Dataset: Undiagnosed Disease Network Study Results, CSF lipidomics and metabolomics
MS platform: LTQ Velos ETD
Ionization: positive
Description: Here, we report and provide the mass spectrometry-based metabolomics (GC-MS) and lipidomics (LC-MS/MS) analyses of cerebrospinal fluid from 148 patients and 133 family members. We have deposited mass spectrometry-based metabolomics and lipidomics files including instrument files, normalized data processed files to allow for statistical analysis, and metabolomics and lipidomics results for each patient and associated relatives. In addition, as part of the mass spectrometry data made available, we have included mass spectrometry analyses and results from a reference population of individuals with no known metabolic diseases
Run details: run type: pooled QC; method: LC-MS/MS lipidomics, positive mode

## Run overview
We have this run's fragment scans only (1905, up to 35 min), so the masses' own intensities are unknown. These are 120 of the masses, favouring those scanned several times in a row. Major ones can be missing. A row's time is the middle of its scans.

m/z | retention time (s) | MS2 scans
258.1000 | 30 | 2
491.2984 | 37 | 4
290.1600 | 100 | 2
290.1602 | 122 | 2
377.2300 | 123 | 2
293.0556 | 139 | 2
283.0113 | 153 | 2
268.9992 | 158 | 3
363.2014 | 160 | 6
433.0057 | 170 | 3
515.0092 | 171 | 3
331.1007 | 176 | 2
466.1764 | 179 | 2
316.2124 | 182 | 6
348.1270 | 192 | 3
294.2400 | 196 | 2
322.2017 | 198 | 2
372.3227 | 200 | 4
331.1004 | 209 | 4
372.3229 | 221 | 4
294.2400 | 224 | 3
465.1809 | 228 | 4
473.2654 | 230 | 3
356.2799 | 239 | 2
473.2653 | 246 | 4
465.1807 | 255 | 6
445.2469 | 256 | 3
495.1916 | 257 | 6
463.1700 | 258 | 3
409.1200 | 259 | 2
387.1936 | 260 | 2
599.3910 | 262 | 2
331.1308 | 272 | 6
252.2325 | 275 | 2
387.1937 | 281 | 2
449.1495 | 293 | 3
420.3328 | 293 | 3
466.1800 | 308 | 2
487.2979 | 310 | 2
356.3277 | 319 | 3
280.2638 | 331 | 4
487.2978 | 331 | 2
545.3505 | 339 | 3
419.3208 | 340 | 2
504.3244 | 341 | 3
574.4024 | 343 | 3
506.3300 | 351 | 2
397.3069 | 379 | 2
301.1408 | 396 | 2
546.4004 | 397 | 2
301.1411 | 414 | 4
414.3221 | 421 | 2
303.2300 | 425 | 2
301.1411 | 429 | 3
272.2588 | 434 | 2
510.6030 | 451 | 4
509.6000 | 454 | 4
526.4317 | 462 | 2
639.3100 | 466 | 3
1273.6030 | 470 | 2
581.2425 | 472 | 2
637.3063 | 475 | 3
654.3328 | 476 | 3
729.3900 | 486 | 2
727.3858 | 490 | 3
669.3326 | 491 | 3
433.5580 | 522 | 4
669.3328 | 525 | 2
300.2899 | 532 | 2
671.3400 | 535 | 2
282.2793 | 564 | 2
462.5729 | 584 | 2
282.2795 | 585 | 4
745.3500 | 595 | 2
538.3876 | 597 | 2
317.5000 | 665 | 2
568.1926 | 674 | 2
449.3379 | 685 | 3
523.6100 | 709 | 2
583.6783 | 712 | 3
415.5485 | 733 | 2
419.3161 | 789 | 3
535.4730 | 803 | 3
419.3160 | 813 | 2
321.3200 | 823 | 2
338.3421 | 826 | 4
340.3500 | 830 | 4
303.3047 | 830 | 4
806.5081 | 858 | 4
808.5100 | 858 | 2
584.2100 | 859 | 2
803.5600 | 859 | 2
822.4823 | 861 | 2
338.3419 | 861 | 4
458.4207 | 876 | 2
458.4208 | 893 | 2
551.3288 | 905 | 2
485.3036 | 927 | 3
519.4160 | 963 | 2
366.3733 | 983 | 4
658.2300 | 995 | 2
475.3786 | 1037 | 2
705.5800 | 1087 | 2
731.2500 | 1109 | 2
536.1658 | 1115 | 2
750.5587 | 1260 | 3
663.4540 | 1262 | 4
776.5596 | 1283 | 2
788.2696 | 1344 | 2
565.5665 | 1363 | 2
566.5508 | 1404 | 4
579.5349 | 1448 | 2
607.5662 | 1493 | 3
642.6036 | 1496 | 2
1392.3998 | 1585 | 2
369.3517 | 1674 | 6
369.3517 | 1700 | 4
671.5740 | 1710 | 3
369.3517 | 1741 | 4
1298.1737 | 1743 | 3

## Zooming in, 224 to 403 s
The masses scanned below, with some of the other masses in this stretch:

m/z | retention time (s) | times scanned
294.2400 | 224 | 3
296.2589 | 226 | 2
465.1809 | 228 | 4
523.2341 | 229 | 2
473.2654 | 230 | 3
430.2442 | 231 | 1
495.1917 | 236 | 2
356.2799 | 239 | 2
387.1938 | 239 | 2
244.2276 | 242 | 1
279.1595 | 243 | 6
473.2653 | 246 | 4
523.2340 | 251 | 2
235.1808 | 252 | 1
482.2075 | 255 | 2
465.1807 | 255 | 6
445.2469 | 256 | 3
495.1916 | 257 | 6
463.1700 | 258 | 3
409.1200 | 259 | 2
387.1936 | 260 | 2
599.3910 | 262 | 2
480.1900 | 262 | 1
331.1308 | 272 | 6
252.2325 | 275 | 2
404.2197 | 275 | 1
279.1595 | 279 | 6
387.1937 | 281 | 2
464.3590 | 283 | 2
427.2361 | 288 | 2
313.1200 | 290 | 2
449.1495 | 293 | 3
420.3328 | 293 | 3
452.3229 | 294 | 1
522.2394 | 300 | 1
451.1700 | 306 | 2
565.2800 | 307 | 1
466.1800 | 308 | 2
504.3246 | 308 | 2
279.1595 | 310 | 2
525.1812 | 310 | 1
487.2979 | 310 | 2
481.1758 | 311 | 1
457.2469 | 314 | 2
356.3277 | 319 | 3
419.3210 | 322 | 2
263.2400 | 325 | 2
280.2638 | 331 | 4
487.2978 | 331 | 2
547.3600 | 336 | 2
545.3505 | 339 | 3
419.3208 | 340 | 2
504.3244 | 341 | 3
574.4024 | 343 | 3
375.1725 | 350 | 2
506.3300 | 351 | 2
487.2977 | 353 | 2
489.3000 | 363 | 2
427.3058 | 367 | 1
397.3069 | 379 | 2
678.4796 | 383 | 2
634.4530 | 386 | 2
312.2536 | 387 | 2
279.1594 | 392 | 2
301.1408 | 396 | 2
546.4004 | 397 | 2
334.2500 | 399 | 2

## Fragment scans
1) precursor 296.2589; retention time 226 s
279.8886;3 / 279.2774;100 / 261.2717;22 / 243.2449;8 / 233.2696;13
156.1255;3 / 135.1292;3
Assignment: The ion is C18H34NO2+. A better scan would help confirm this. Much of the strong signal is not assigned to this ion.

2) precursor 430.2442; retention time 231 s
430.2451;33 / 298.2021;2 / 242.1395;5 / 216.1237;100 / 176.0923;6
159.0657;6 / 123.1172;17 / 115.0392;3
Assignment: [M+H]+ of C21H35NO8, probably COC(=O)CCC(=O)OCCN1C(C)(C)CC(OC(=O)CCC(=O)OC)CC1(C)C. (p = 0.77).
Peaks:
  123.1172 C9H15+
  159.0657 C7H11O4+
  176.0923 C7H14NO4+
  216.1237 C10H18NO4+
  242.1395 C12H20NO4+ (C9H16O4 lost)
  430.2451 C21H36NO8+ precursor
Candidates for C21H35NO8 [M+H]+, with the chance of each:
  COC(=O)CCC(=O)OCCN1C(C)(C)CC(OC(=O)CCC(=O)OC)CC1(C)C (77%)
  something else (23%)

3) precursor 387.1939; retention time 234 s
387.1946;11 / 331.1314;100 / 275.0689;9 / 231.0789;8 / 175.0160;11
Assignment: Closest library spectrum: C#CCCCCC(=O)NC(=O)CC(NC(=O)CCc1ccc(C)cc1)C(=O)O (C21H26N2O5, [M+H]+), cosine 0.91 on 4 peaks; too weak to name it. Formula candidates: C19H32O6P+, score 0.38. Losses from the precursor: C4H8 to 331.1314.

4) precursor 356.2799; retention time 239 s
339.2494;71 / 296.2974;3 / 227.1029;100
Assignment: The ion is C20H38NO4+. A better scan would help confirm this.

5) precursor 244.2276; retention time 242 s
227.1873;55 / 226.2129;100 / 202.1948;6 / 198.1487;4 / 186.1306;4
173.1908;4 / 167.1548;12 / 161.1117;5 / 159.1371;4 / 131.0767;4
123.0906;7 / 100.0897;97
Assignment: Tentative composition C14H30NO2+.

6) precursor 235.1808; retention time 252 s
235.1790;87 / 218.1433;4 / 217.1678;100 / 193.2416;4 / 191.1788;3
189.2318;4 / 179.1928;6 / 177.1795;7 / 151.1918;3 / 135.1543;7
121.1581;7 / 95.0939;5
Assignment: Tentative composition C14H23N2O+. A better scan would help confirm this.

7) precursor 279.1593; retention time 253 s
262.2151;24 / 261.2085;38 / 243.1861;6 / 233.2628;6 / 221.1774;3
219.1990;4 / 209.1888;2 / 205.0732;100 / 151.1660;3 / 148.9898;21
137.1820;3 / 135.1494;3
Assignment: The ion is C16H23O4+. A better scan would help confirm this. Much of the strong signal is not assigned to this ion.

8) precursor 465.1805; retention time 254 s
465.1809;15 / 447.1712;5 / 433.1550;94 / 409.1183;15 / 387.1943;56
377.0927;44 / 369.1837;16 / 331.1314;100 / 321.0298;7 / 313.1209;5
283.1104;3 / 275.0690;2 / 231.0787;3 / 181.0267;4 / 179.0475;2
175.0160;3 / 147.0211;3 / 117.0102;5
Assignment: Formula candidates: C20H35O8P2+, score 0.41. Losses from the precursor: CH4O to 433.1550, C4H8 to 409.1183.

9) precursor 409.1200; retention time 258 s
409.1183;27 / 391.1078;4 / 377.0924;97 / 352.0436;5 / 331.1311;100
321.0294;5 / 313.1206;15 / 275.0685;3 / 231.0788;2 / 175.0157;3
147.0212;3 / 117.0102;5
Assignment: Reads as metal adduct ion. (p = 0.80)

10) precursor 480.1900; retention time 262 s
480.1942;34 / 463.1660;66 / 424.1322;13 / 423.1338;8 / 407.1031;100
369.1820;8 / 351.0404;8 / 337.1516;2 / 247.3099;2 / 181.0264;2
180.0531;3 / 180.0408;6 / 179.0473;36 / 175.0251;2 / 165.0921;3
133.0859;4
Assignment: Formula candidates: C29H26N3O4+, score 0.27; C24H31N3NaO4S+, score 0.09. Losses from the precursor: NH3 to 463.1660.

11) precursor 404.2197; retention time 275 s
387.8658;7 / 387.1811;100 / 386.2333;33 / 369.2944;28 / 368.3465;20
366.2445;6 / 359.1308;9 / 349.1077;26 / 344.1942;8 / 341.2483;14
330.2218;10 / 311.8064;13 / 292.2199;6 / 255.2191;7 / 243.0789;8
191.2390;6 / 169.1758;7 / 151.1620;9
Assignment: Tentative composition C22H26N7O+. A better scan would help confirm this.

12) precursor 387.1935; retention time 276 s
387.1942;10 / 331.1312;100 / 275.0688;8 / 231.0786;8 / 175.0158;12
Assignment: Tentative composition C22H23N6O+. This ion alone may not settle the call. (p = 0.59).
Peaks:
  331.1312 C18H15N6O+ (C4H8 lost)
  387.1942 C22H23N6O+ precursor

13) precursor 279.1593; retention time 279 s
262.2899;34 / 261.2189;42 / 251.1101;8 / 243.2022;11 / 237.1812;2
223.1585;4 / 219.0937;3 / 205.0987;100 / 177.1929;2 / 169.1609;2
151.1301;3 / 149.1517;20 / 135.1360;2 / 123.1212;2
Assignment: The ion is C16H23O4+. A better scan would help confirm this. Much of the strong signal is not assigned to this ion.

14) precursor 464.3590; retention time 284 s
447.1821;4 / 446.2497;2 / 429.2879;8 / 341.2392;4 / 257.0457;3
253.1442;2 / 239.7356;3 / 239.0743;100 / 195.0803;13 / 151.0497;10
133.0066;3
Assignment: Tentative composition C24H50NO7+. A better scan would help confirm this.

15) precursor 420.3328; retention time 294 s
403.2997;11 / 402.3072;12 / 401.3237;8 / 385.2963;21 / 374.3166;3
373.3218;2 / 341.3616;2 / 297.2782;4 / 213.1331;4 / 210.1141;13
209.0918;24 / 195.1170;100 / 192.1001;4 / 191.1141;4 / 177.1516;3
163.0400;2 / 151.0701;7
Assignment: Formula candidates: C22H46NO6+, score 0.31. Losses from the precursor: H2O + NH3 to 385.2963.

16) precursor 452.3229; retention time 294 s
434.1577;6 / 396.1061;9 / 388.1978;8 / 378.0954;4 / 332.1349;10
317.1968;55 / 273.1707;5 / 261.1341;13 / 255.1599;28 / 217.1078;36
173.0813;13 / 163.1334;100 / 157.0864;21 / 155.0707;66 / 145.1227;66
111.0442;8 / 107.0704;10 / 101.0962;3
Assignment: [M+NH4]+ of C22H42O8, probably Bis[2-(2-butoxyethoxy)ethyl] hexandioate, CCCCOCCOCCOC(=O)CCCCC(=O)OCCOCCOCCCC. (p = 0.72).
Peaks:
  107.0704 C4H11O3+
  111.0442 C6H7O2+
  145.1227 C8H17O2+
  155.0707 C8H11O3+
  157.0864 C8H13O3+
  163.1334 C8H19O3+
  173.0813 C8H13O4+
  217.1078 C10H17O5+
Candidates for C22H42O8 [M+NH4]+, with the chance of each:
  Bis[2-(2-butoxyethoxy)ethyl] hexandioate, CCCCOCCOCCOC(=O)CCCCC(=O)OCCOCCOCCCC (72%)
  bis[2-[2-(2-methylpropoxy)ethoxy]ethyl] hexanedioate, CC(C)COCCOCCOC(=O)CCCCC(=O)OCCOCCOCC(C)C (7%)
  bis[2-(2-butoxyethoxy)ethyl] 3-methylpentanedioate, CCCCOCCOCCOC(=O)CC(C)CC(=O)OCCOCCOCCCC (3%)
  something else (18%)

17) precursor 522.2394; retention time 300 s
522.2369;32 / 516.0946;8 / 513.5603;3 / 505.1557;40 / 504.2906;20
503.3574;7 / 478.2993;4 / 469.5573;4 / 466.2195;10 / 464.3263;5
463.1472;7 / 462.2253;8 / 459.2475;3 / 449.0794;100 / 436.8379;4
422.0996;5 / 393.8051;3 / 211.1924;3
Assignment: Tentative composition C32H32N3O4+. A better scan would help confirm this. Much of the strong signal is not assigned to this ion.

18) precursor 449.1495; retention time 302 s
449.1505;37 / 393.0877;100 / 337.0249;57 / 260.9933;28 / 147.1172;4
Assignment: Formula candidates: C20H25N4O6S+, score 0.17. Losses from the precursor: C4H8 to 393.0877.

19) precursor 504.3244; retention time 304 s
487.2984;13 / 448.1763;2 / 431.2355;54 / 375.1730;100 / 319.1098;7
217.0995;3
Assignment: [M+NH4]+ of C29H43O4P; best candidate, uncertain: CC(C)(C)c1cc2c(c(C(C)(C)C)c1)OP(=O)(O)Oc1c(cc(C(C)(C)C)cc1C(C)(C)C)C2. (p = 0.62).
Peaks:
  319.1098 C17H20O4P+ (C12H27N lost)
  375.1730 C21H28O4P+ (C8H19N lost)
  431.2355 C25H36O4P+ (C4H11N lost)
  487.2984 C29H44O4P+ (NH3 lost)
Candidates for C29H43O4P [M+NH4]+, with the chance of each:
  CC(C)(C)c1cc2c(c(C(C)(C)C)c1)OP(=O)(O)Oc1c(cc(C(C)(C)C)cc1C(C)(C)C)C2 (62%)
  something else (38%)

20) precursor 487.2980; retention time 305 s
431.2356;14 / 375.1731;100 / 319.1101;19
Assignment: Comes out with scan 19, and together they fit one molecule, C29H43O4P, as [M+NH4]+ there and [M+H]+ here. [M+H]+ of C29H43O4P; best candidate, uncertain: CC(C)(C)c1cc2c(c(C(C)(C)C)c1)OP(=O)(O)Oc1c(cc(C(C)(C)C)cc1C(C)(C)C)C2. (p = 0.54).
Peaks:
  319.1101 C17H20O4P+ (C12H24 lost)
  375.1731 C21H28O4P+ (C8H16 lost)
  431.2356 C25H36O4P+ (C4H8 lost)
Candidates for C29H43O4P [M+H]+, with the chance of each:
  CC(C)(C)c1cc2c(c(C(C)(C)C)c1)OP(=O)(O)Oc1c(cc(C(C)(C)C)cc1C(C)(C)C)C2 (54%)
  CC(C)(C)c1ccc2c(C(C)(C)C)c1Cc1c(C(C)(C)C)ccc(c1C(C)(C)C)OP(=O)(O)O2 (4%)
  COP1(=O)Oc2c(cc(C(C)(C)C)cc2C(C)(C)C)-c2cc(C(C)(C)C)cc(C(C)(C)C)c2O1 (4%)
  CC(C)(C)c1cc2c(c(C(C)(C)C)c1)Cc1c(cc(C(C)(C)C)cc1C(C)(C)C)OP(=O)(O)O2 (4%)
  something else (34%)

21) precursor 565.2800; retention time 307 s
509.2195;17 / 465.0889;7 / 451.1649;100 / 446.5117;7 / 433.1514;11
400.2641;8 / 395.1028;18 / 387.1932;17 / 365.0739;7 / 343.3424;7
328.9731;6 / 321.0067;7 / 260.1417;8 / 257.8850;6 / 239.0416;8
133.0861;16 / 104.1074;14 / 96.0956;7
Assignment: Losses from the precursor: C4H8 to 509.2195. By mass alone: 104.1074 C5H14NO+.

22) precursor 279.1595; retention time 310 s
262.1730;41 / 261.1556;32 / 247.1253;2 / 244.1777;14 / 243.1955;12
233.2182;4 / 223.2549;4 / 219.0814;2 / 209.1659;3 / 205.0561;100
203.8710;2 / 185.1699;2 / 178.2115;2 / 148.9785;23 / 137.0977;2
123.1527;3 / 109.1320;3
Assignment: The ion is C16H23O4+. A better scan would help confirm this. Much of the strong signal is not assigned to this ion.

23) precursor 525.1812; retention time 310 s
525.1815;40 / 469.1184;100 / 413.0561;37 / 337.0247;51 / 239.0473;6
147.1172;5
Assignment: Tentative composition C25H35O8P2+. (p = 0.67).
Peaks:
  147.1172 C11H15+
  239.0473 C11H12O4P+
  337.0247 C11H15O8P2+ (C14H20 lost)
  413.0561 C17H19O8P2+ (C8H16 lost)
  469.1184 C21H27O8P2+ (C4H8 lost)
  525.1815 C25H35O8P2+ precursor
Candidates for C25H34O8P2 [M+H]+, with the chance of each:
  CC(C)(C)c1ccc(OP2(=O)OCC3(COP(=O)(Oc4ccccc4)OC3)CO2)c(C(C)(C)C)c1 (in silico) (13%)
  something else (87%)

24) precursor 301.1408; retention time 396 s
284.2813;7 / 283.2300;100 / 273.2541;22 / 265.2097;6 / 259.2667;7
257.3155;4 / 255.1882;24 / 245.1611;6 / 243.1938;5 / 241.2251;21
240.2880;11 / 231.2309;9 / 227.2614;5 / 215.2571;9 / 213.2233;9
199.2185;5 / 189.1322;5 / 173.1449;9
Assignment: The ion is C16H22NaO4+. This ion alone may not settle the call.

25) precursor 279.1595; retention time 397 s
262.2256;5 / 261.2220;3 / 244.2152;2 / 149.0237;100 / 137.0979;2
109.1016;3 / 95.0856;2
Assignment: [M+H]+ of C16H22O4; a weak lead is Dibutyl phthalate, CCCCOC(=O)c1ccccc1C(=O)OCCCC or something close to it. (p = 0.51).
Peaks:
  149.0237 C8H5O3+ (C8H18O lost)

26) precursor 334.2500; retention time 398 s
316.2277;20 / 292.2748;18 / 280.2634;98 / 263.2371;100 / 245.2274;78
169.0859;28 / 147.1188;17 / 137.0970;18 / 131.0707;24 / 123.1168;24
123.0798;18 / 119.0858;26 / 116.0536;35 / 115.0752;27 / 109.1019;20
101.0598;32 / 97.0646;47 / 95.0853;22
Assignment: By mass alone: 137.0970 C9H13O+, 123.1168 C9H15+, 119.0858 C9H11+, 109.1019 C8H13+.

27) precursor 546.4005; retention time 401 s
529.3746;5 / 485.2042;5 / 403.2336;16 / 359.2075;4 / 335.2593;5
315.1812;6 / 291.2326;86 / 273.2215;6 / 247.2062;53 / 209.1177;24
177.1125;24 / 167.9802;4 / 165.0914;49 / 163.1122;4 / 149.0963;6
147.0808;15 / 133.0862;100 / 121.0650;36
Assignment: [M+NH4]+ of C29H52O8; a weak lead is CCCCCCCCCc1ccc(OCCOCCOCCOCCOCCOCCOCCO)cc1 or something close to it. (p = 0.51).
Peaks:
  121.0650 C8H9O+
  147.0808 C10H11O+
  149.0963 C10H13O+
  163.1122 C11H15O+
  165.0914 C10H13O2+
  209.1177 C12H17O3+
  247.2062 C17H27O+
  273.2215 C19H29O+
  291.2326 C19H31O2+
  315.1812 C16H27O6+
  403.2336 C20H35O8+ (C9H21N lost)
  529.3746 C29H53O8+ (NH3 lost)
Candidates for C29H52O8 [M+NH4]+, with the chance of each:
  CCCCCCCCCc1ccc(OCCOCCOCCOCCOCCOCCOCCO)cc1 (21%)
  CCCCCCC(C)(C)c1ccc(OCCOCCOCCOCCOCCOCCOCCO)cc1 (17%)
  something else (62%)

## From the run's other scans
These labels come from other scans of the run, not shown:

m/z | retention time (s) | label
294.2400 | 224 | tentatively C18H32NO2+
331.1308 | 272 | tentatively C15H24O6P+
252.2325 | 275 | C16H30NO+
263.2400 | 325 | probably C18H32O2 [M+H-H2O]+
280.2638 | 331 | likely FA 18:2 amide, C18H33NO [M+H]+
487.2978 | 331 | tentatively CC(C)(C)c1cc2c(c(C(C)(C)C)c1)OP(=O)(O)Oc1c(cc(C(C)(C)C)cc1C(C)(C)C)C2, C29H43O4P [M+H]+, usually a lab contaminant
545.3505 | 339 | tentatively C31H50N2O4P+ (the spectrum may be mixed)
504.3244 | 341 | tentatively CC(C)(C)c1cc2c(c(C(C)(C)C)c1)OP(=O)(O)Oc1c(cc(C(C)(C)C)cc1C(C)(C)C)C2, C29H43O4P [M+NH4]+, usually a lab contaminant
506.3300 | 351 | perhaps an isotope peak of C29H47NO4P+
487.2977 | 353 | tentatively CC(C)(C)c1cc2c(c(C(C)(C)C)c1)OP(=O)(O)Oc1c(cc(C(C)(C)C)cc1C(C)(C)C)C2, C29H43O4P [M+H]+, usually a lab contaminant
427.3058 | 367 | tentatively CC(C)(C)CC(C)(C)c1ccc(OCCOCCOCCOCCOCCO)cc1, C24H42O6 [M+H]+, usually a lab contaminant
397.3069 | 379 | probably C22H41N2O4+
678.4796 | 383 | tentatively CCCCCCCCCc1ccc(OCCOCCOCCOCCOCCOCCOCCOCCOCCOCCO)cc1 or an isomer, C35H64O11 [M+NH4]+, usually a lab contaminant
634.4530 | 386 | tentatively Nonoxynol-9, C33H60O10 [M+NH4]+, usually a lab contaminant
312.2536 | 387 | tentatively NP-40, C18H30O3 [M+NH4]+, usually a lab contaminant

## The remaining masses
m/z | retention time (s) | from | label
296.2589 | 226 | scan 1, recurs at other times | probably C18H34NO2+ (the spectrum may be mixed) (perhaps background, or a peak's tail)
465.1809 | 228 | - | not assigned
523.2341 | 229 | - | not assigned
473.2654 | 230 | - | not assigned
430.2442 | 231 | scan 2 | likely COC(=O)CCC(=O)OCCN1C(C)(C)CC(OC(=O)CCC(=O)OC)CC1(C)C, C21H35NO8 [M+H]+, usually a lab contaminant
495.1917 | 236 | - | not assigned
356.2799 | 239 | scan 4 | probably C20H38NO4+
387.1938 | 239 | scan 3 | not assigned
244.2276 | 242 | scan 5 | tentatively C14H30NO2+
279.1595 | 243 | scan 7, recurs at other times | probably C16H23O4+ (the spectrum may be mixed) (perhaps background, or a peak's tail)
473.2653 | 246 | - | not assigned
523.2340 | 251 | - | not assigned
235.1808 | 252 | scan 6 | tentatively C14H23N2O+
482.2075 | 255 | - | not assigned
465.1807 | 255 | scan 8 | not assigned
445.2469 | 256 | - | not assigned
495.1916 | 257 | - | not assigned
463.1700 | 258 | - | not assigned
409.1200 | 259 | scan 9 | probably a metal adduct ion
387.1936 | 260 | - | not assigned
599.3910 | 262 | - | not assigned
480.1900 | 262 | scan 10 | not assigned
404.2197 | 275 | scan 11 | tentatively C22H26N7O+
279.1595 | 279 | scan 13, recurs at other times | probably C16H23O4+ (the spectrum may be mixed) (perhaps background, or a peak's tail)
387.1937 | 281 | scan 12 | tentatively C22H23N6O+
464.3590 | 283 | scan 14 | tentatively C24H50NO7+
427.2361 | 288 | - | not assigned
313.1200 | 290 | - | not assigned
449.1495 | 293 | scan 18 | not assigned
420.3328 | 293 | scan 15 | not assigned
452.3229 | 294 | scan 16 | likely Bis[2-(2-butoxyethoxy)ethyl] hexandioate, C22H42O8 [M+NH4]+, usually a lab contaminant
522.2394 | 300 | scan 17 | tentatively C32H32N3O4+ (the spectrum may be mixed)
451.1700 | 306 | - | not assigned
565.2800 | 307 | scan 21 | not assigned
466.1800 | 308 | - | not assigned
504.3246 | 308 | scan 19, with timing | probably [M+NH4]+ of the molecule that gives 487.2979 (C29H43O4P), usually a lab contaminant
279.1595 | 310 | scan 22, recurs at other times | probably C16H23O4+ (the spectrum may be mixed) (perhaps background, or a peak's tail)
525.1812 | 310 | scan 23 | tentatively C25H35O8P2+
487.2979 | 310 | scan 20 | tentatively CC(C)(C)c1cc2c(c(C(C)(C)C)c1)OP(=O)(O)Oc1c(cc(C(C)(C)C)cc1C(C)(C)C)C2, C29H43O4P [M+H]+, usually a lab contaminant
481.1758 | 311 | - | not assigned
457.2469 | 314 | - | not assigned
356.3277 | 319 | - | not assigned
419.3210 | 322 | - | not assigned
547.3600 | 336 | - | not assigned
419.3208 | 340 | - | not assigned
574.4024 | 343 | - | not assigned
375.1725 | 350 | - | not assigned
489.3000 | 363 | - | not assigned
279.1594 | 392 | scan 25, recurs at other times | tentatively Dibutyl phthalate or an isomer, C16H22O4 [M+H]+, usually a lab contaminant (perhaps background, or a peak's tail)
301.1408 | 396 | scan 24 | probably C16H22NaO4+
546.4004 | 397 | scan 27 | tentatively CCCCCCCCCc1ccc(OCCOCCOCCOCCOCCOCCOCCO)cc1 or an isomer, C29H52O8 [M+NH4]+, usually a lab contaminant
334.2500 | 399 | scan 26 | not assigned

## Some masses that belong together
- At 310 s, 2 masses probably come from one molecule, tentatively CC(C)(C)c1cc2c(c(C(C)(C)C)c1)OP(=O)(O)Oc1c(cc(C(C)(C)C)cc1C(C)(C)C)C2 (C29H43O4P), usually a lab contaminant: 487.2979 [M+H]+ and 504.3246 [M+NH4]+.